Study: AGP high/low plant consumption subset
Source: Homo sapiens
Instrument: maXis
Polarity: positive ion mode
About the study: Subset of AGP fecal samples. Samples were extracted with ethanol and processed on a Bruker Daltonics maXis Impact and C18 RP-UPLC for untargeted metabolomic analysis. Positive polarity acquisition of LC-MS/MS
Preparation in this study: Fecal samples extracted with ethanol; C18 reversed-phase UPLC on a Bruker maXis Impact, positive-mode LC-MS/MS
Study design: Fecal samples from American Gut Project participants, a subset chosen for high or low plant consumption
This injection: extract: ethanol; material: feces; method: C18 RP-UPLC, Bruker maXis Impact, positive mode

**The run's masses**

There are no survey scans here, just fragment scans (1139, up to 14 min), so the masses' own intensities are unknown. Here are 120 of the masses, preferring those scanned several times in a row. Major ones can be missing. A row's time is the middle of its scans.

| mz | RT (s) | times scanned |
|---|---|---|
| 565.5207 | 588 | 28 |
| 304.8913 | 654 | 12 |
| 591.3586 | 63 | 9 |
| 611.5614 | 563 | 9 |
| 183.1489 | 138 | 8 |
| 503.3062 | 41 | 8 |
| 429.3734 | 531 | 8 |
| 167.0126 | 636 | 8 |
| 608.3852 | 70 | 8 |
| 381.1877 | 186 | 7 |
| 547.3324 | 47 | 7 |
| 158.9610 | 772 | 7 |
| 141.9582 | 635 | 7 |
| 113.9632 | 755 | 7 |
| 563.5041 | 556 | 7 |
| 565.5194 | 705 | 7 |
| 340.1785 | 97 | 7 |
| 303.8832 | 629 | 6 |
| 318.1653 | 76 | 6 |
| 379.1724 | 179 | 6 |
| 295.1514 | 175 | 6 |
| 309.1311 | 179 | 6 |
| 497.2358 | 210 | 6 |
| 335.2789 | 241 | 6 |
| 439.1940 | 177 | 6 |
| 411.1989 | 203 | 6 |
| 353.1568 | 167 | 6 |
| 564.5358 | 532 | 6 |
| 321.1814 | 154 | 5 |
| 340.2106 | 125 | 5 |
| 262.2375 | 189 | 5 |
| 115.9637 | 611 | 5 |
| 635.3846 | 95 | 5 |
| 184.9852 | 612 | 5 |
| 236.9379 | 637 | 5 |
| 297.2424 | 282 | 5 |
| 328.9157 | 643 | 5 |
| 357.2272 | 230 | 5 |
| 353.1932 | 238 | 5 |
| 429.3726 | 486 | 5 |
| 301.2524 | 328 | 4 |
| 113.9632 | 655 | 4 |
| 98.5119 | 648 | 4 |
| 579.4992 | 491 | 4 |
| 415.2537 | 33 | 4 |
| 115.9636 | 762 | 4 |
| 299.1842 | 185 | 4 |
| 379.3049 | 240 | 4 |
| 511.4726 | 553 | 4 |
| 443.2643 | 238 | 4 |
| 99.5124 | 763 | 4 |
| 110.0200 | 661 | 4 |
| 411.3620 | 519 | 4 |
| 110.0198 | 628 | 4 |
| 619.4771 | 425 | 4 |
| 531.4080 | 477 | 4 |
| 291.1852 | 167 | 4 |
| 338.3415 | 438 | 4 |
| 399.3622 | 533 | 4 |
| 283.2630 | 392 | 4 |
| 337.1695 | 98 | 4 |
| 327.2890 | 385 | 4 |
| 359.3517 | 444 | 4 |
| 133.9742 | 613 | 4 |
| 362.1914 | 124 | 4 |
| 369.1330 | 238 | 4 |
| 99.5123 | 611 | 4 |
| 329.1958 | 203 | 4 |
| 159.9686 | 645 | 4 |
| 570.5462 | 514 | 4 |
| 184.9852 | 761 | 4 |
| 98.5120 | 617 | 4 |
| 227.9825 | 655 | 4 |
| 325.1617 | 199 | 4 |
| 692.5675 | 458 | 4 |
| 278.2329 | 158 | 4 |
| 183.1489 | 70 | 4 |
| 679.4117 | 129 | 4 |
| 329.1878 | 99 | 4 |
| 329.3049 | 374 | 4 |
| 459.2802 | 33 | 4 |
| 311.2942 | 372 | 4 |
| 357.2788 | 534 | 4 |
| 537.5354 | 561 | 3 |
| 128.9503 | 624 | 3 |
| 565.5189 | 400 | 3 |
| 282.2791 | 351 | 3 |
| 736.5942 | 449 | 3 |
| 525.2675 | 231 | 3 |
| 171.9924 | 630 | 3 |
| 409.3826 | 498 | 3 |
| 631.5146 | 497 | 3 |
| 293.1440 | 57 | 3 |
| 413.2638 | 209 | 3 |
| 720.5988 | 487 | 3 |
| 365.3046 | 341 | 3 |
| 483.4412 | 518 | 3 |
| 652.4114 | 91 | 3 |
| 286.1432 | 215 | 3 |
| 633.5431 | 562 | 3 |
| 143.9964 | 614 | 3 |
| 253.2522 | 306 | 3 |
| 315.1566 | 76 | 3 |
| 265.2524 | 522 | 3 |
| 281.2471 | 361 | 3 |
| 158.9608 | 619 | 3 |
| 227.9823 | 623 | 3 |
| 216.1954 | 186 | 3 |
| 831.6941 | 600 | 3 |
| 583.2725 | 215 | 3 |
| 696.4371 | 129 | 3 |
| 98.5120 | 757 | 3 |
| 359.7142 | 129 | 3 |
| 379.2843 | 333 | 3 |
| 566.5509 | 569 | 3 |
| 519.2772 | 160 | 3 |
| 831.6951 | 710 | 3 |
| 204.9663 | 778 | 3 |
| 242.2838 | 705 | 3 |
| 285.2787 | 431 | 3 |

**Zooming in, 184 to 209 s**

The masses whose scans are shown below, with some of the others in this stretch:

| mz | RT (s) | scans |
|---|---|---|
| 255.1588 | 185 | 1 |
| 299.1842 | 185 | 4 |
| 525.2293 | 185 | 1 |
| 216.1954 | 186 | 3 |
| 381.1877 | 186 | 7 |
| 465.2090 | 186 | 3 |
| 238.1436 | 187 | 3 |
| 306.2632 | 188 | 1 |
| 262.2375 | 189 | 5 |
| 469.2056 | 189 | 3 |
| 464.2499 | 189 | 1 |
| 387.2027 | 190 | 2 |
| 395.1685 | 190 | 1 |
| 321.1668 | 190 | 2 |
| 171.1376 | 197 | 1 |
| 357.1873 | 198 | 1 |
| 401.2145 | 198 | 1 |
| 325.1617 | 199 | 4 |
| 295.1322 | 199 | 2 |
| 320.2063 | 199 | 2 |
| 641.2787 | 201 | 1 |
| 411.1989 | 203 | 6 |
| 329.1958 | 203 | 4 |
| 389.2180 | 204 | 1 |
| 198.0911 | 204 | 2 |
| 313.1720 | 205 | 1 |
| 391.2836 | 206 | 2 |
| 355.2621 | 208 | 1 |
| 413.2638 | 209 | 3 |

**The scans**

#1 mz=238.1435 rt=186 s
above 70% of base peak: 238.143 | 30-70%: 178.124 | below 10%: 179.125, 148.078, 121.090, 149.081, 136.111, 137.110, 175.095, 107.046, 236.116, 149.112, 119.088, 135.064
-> Composition C13H20NO3+; not identified further. This scan alone may not settle the call.

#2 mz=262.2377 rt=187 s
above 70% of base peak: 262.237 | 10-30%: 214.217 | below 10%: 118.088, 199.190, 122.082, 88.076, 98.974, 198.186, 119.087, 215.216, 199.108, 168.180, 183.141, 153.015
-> Ion formula probably C14H32NO3+.
Peaks:
88.076 = C4H10NO+ (C10H22O2 lost)
214.217 = C13H28NO+ (CH4O2 lost)
262.237 = C14H32NO3+ (precursor)

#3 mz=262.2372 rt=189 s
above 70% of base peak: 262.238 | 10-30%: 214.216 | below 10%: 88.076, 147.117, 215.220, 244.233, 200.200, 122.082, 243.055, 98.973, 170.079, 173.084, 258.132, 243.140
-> Ion formula probably C14H32NO3+. This scan alone may not settle the call.
Peaks:
88.076 = C4H10NO+ (C10H22O2 lost)
122.082 = C4H12NO3+ (C10H20 lost)
200.200 = C12H26NO+ (C2H6O2 lost)
214.216 = C13H28NO+ (CH4O2 lost)
262.238 = C14H32NO3+ (precursor)

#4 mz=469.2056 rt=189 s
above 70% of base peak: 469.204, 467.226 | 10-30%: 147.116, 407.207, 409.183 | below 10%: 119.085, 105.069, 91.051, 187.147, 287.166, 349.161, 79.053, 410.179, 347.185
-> Ion formula probably C21H34NaO10+. This ion alone may not settle the call.

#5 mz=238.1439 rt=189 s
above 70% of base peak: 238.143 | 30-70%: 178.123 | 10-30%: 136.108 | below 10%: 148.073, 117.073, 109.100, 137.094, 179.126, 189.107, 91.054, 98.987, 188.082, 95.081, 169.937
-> Ion formula probably C13H20NO3+.
Peaks:
91.054 = C7H7+ (C6H13NO3 lost)
109.100 = C8H13+ (C5H7NO3 lost)
178.123 = C11H16NO+ (C2H4O2 lost)
238.143 = C13H20NO3+ (precursor)

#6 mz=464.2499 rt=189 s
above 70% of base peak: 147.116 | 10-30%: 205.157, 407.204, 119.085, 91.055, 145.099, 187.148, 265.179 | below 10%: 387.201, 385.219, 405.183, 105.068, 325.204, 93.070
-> Ion C21H38NO10+, likely [M+NH4]+ of C21H34O10; structure open.
Peaks:
91.055 = C7H7+
93.070 = C7H9+
119.085 = C9H11+
147.116 = C11H15+
187.148 = C14H19+
265.179 = C16H25O3+ (C5H13NO7 lost)
387.201 = C19H31O8+ (C2H7NO2 lost)

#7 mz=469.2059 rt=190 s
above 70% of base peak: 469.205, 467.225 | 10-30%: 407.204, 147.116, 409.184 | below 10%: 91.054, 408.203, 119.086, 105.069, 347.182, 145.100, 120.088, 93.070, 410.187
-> Comes out with scan 6, and together they fit one molecule, C21H34O10, as [M+NH4]+ there and [M+Na]+ here. So this ion is probably C21H34NaO10+.

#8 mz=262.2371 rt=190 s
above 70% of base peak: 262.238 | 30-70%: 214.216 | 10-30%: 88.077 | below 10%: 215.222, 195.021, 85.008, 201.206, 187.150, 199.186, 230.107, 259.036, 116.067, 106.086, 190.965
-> Ion formula probably C14H32NO3+. This scan alone may not settle the call.
Peaks:
106.086 = C4H12NO2+ (C10H20O lost)
214.216 = C13H28NO+ (CH4O2 lost)
262.238 = C14H32NO3+ (precursor)

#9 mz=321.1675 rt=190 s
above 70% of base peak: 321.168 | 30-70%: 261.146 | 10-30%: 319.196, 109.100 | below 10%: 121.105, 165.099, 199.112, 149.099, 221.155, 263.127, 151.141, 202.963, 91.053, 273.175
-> Ion formula probably C16H26NaO5+. This scan alone may not settle the call.

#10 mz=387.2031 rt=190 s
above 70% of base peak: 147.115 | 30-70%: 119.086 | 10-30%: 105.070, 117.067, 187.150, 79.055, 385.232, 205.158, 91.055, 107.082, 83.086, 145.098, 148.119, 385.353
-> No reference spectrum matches. Formula: undetermined. Fragments with one fitting formula: 119.086 C9H11+, 105.070 C8H9+, 83.086 C6H11+.

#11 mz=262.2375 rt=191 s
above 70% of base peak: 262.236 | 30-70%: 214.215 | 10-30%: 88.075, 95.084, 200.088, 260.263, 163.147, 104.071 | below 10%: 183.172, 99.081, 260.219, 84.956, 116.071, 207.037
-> Ion formula probably C14H32NO3+. This scan alone may not settle the call.

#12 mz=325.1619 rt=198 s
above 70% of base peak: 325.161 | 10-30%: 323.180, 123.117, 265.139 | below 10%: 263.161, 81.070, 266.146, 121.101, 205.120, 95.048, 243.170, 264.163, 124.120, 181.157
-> Ion C15H26NaO6+, likely [M+Na]+ of C15H26O6; structure open.
Structure candidates for C15H26O6 [M+Na]+, most likely first:
2,2-bis(acetyloxymethyl)heptyl acetate, CCCCCC(COC(C)=O)(COC(C)=O)COC(C)=O: 0.08
(3,6-diacetyloxy-2,4-dimethylheptyl) acetate, CC(=O)OCC(C)C(OC(C)=O)C(C)CC(C)OC(C)=O: 0.08
not listed: 0.84
Peaks:
81.070 = C6H9+
95.048 = C6H7O+
121.101 = C9H13+
123.117 = C9H15+
205.120 = C11H18NaO2+ (C4H8O4 lost)
263.161 = C14H24NaO3+ (CH2O3 lost)
265.139 = C13H22NaO4+ (C2H4O2 lost)
325.161 = C15H26NaO6+ (precursor)

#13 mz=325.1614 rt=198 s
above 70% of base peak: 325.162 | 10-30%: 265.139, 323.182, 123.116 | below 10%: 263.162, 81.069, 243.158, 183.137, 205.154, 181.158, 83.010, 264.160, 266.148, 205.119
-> Ion C15H26NaO6+, likely [M+Na]+ of C15H26O6; structure open.
Structure candidates for C15H26O6 [M+Na]+, most likely first:
2,2-bis(acetyloxymethyl)heptyl acetate, CCCCCC(COC(C)=O)(COC(C)=O)COC(C)=O: 0.08
(3,6-diacetyloxy-2,4-dimethylheptyl) acetate, CC(=O)OCC(C)C(OC(C)=O)C(C)CC(C)OC(C)=O: 0.08
not listed: 0.84
Peaks:
81.069 = C6H9+
83.010 = C2H4NaO2+
123.116 = C9H15+
181.158 = C12H21O+ (C3H5NaO5 lost)
183.137 = C11H19O2+ (C4H7NaO4 lost)
205.119 = C11H18NaO2+ (C4H8O4 lost)
243.158 = C13H23O4+ (C2H3NaO2 lost)
263.162 = C14H24NaO3+ (CH2O3 lost)
265.139 = C13H22NaO4+ (C2H4O2 lost)
325.162 = C15H26NaO6+ (precursor)

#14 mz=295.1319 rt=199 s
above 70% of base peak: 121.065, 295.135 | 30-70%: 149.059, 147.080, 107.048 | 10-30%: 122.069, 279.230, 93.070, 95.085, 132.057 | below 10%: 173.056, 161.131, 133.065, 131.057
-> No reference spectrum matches. Tentative formulas, best first: C11H23N2O5S+ 0.09. Fragments with one fitting formula: 121.065 C8H9O+, 95.085 C7H11+, 93.070 C7H9+.

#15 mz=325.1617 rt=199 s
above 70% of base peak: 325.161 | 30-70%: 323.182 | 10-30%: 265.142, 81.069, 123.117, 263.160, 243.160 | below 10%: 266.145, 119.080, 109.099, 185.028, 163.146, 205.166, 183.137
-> Ion formula probably C15H26NaO6+. This ion alone may not settle the call.

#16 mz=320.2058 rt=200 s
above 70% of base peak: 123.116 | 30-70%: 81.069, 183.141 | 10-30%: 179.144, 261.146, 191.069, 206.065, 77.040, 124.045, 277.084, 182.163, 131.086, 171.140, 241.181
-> Elutes with scan 12, and the two masses fit one molecule, C15H26O6, as [M+Na]+ there and [M+NH4]+ here. So this ion is probably C15H30NO6+.

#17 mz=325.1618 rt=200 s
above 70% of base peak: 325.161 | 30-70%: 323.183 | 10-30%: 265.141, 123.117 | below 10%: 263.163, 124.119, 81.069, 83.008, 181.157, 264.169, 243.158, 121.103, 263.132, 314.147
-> Ion formula probably C15H26NaO6+. This ion alone may not settle the call.

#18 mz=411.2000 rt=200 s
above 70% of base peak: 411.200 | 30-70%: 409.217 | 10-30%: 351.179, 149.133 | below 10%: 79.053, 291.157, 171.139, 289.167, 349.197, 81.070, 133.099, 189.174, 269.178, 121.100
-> Ion C19H32NaO8+, likely [M+Na]+ of C19H32O8; structure open.
Peaks:
79.053 = C6H7+
81.070 = C6H9+
121.100 = C9H13+
149.133 = C11H17+
291.157 = C15H24NaO4+ (C4H8O4 lost)
349.197 = C18H30NaO5+ (CH2O3 lost)
351.179 = C19H27O6+
411.200 = C19H32NaO8+ (precursor)

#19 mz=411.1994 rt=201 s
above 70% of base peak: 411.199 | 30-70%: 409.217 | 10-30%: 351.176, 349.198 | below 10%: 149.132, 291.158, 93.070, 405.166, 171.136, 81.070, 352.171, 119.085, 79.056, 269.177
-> Ion C19H32NaO8+, likely [M+Na]+ of C19H32O8; structure open.
Peaks:
81.070 = C6H9+
93.070 = C7H9+
119.085 = C9H11+
149.132 = C11H17+
291.158 = C17H23O4+
349.198 = C18H30NaO5+ (CH2O3 lost)
351.176 = C17H28NaO6+ (C2H4O2 lost)
411.199 = C19H32NaO8+ (precursor)

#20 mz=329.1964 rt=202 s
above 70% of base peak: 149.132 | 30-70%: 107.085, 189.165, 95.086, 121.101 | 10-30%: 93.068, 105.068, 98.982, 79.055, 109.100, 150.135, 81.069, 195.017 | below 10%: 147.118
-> Ion C17H29O6+, likely [M+H]+ of C17H28O6; structure open. This scan alone may not settle the call.
Peaks:
79.055 = C6H7+
81.069 = C6H9+
95.086 = C7H11+
107.085 = C8H11+
121.101 = C9H13+
149.132 = C11H17+ (C6H12O6 lost)

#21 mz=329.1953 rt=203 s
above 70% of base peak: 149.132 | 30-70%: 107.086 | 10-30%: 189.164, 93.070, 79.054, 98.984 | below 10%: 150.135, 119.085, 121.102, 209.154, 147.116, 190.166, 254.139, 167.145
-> Ion C17H29O6+, likely [M+H]+ of C17H28O6; structure open. Likely class: Carboxylic acids and derivatives.
Peaks:
79.054 = C6H7+
93.070 = C7H9+
107.086 = C8H11+
119.085 = C9H11+
147.116 = C11H15+ (C6H14O6 lost)
149.132 = C11H17+ (C6H12O6 lost)
189.164 = C14H21+ (C3H8O6 lost)

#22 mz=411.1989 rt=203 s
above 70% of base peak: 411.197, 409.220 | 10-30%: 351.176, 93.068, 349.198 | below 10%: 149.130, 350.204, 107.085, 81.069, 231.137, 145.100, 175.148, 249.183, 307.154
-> Ion C19H32NaO8+, likely [M+Na]+ of C19H32O8; structure open.

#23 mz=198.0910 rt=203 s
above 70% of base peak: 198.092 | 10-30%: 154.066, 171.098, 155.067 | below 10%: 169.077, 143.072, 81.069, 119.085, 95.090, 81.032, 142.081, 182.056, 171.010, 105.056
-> Ion formula probably C13H12NO+. This scan alone may not settle the call.

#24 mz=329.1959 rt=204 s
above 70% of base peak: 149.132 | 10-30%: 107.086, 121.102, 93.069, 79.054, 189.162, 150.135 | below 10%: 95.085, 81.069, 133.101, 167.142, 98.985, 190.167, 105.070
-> Ion C17H29O6+, likely [M+H]+ of C17H28O6; structure open. Likely class: Carboxylic acids and derivatives.
Peaks:
79.054 = C6H7+
81.069 = C6H9+
93.069 = C7H9+
95.085 = C7H11+
107.086 = C8H11+
121.102 = C9H13+
133.101 = C10H13+ (C7H16O6 lost)
149.132 = C11H17+ (C6H12O6 lost)
189.162 = C14H21+ (C3H8O6 lost)

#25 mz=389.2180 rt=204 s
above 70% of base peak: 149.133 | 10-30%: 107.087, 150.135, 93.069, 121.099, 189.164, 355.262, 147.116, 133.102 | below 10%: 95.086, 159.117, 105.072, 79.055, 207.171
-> Elutes with scan 18, and the two masses fit one molecule, C19H32O8, as [M+Na]+ there and [M+H]+ here. Without that clue: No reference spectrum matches. Formula: undetermined. Fragments with one fitting formula: 159.117 C12H15+, 149.133 C11H17+, 95.086 C7H11+.

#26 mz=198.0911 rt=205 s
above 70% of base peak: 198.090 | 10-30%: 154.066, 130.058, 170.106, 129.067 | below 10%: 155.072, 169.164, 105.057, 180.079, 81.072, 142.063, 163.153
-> Ion formula probably C13H12NO+.

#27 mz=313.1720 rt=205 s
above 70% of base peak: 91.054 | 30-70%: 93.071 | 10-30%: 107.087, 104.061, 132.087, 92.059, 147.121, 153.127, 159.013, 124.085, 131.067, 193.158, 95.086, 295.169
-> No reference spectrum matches. Formula: undetermined. Fragments with one fitting formula: 153.127 C10H17O+, 95.086 C7H11+, 91.054 C7H7+. Often a marker: 91.054 (benzyl or tropylium); isomers are possible.

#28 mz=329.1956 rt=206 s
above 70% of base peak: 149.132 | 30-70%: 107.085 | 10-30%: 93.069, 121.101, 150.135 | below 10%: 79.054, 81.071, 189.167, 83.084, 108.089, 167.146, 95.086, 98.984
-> Ion C17H29O6+, likely [M+H]+ of C17H28O6; structure open. Likely class: Carboxylic acids and derivatives.
Peaks:
79.054 = C6H7+
81.071 = C6H9+
93.069 = C7H9+
107.085 = C8H11+
121.101 = C9H13+
149.132 = C11H17+ (C6H12O6 lost)

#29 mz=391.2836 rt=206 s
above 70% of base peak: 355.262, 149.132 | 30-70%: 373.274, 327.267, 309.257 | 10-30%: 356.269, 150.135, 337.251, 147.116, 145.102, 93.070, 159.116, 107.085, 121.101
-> Ion C24H39O4+, likely [M+H]+ of C24H38O4; structure open. Likely class: Steroids and steroid derivatives.
Structure candidates for C24H38O4 [M+H]+, most likely first:
12-Ketolithocholic acid, CC(CCC(=O)O)C1CCC2C3CCC4CC(O)CCC4(C)C3CC(=O)C12C: 0.21
3beta-Hydroxy-11-oxo-5beta-cholan-24-oic Acid, CC(CCC(=O)O)C1CCC2C3CCC4CC(O)CCC4(C)C3C(=O)CC12C: 0.06
3a,7k-chenodeoxy-cholic-acid, CC(CCC(=O)O)C1CCC2C3C(=O)CC4CC(O)CCC4(C)C3CCC12C: 0.06
7beta-Hydroxy-12-oxo-5beta-cholan-24-oic Acid, CC(CCC(=O)O)C1CCC2C3C(O)CC4CCCCC4(C)C3CC(=O)C12C: 0.03
not listed: 0.64
Peaks:
93.070 = C7H9+
107.085 = C8H11+
121.101 = C9H13+
147.116 = C11H15+
149.132 = C11H17+
159.116 = C12H15+
309.257 = C23H33+
327.267 = C23H35O+ (CH2O2 + H2O lost)
337.251 = C24H33O+ (3 H2O lost)
355.262 = C24H35O2+ (2 H2O lost)
356.269 = C24H36O2+•
373.274 = C24H37O3+ (H2O lost)

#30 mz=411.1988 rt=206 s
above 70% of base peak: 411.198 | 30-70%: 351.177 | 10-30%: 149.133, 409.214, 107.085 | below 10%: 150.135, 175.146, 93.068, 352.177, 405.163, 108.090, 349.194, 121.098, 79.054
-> Ion C19H32NaO8+, likely [M+Na]+ of C19H32O8; structure open. This scan alone may not settle the call.
Peaks:
79.054 = C6H7+
107.085 = C8H11+
149.133 = C11H17+
351.177 = C17H28NaO6+ (C2H4O2 lost)
411.198 = C19H32NaO8+ (precursor)

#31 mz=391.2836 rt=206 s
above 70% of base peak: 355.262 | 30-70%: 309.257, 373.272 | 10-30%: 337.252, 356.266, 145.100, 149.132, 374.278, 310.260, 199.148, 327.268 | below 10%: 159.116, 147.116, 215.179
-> Putatively 12-Ketolithocholic acid (C24H38O4, [M+H]+): CC(CCC(=O)O)C1CCC2C3CCC4CC(O)CCC4(C)C3CC(=O)C12C. (Lipids and lipid-like molecules > Steroids and steroid derivatives).
Peaks:
145.100 = C11H13+
147.116 = C11H15+
149.132 = C11H17+
159.116 = C12H15+
199.148 = C15H19+ (C9H20O4 lost)
215.179 = C16H23+ (C8H16O4 lost)
309.257 = C23H33+
327.268 = C23H35O+ (CH2O2 + H2O lost)
337.252 = C24H33O+ (3 H2O lost)
355.262 = C24H35O2+ (2 H2O lost)
373.272 = C24H37O3+ (H2O lost)

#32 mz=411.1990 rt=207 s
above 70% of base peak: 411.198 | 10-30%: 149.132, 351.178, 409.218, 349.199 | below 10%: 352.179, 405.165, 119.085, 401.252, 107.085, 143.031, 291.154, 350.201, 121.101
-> Ion formula probably C19H32NaO8+.

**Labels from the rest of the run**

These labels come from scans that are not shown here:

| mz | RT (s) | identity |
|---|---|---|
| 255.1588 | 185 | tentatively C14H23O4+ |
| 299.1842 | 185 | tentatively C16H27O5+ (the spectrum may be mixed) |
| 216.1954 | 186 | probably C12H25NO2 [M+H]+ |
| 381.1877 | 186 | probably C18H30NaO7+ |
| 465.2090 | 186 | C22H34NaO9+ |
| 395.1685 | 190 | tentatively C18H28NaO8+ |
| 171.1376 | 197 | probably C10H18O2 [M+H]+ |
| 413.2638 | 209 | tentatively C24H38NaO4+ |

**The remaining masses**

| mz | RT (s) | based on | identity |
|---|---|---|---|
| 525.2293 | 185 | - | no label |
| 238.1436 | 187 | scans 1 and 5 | probably C13H20NO3+ |
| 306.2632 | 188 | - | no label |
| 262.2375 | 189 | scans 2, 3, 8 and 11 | tentatively C14H32NO3+ |
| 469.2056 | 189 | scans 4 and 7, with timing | probably [M+Na]+ of the molecule that gives 464.2499 (C21H34O10) |
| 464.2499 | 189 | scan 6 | probably C21H34O10 [M+NH4]+ |
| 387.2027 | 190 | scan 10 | no label |
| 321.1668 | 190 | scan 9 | tentatively C16H26NaO5+ |
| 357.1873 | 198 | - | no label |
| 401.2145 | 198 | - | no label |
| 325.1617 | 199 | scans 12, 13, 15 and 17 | probably C15H26O6 [M+Na]+ |
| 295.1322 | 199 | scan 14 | no label |
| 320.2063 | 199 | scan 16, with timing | probably [M+NH4]+ of the molecule that gives 325.1617 (C15H26O6) |
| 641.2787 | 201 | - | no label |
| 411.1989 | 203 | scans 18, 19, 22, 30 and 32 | probably C19H32O8 [M+Na]+ |
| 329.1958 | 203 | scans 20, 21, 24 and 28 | probably C17H28O6 [M+H]+ |
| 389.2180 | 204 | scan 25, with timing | probably [M+H]+ of the molecule that gives 411.1989 (C19H32O8) |
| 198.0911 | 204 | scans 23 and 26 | tentatively C13H12NO+ |
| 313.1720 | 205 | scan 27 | no label |
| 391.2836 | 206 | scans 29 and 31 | putatively 12-Ketolithocholic acid, C24H38O4 [M+H]+ |
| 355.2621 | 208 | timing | probably [M+H-2H2O]+ of the molecule that gives 391.2836 (putatively 12-Ketolithocholic acid) |

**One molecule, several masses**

- At 189 s, 2 masses probably come from one molecule, C21H34O10: 464.2499 [M+NH4]+ and 469.2056 [M+Na]+.
- At 199 s, 2 masses probably come from one molecule, C15H26O6: 325.1617 [M+Na]+ and 320.2063 [M+NH4]+.
- At 203 s, 2 masses probably come from one molecule, C19H32O8: 411.1989 [M+Na]+ and 389.2180 [M+H]+.
- At 206 s, 2 masses probably come from one molecule, putatively 12-Ketolithocholic acid (C24H38O4): 391.2836 [M+H]+ and 355.2621 [M+H-2H2O]+.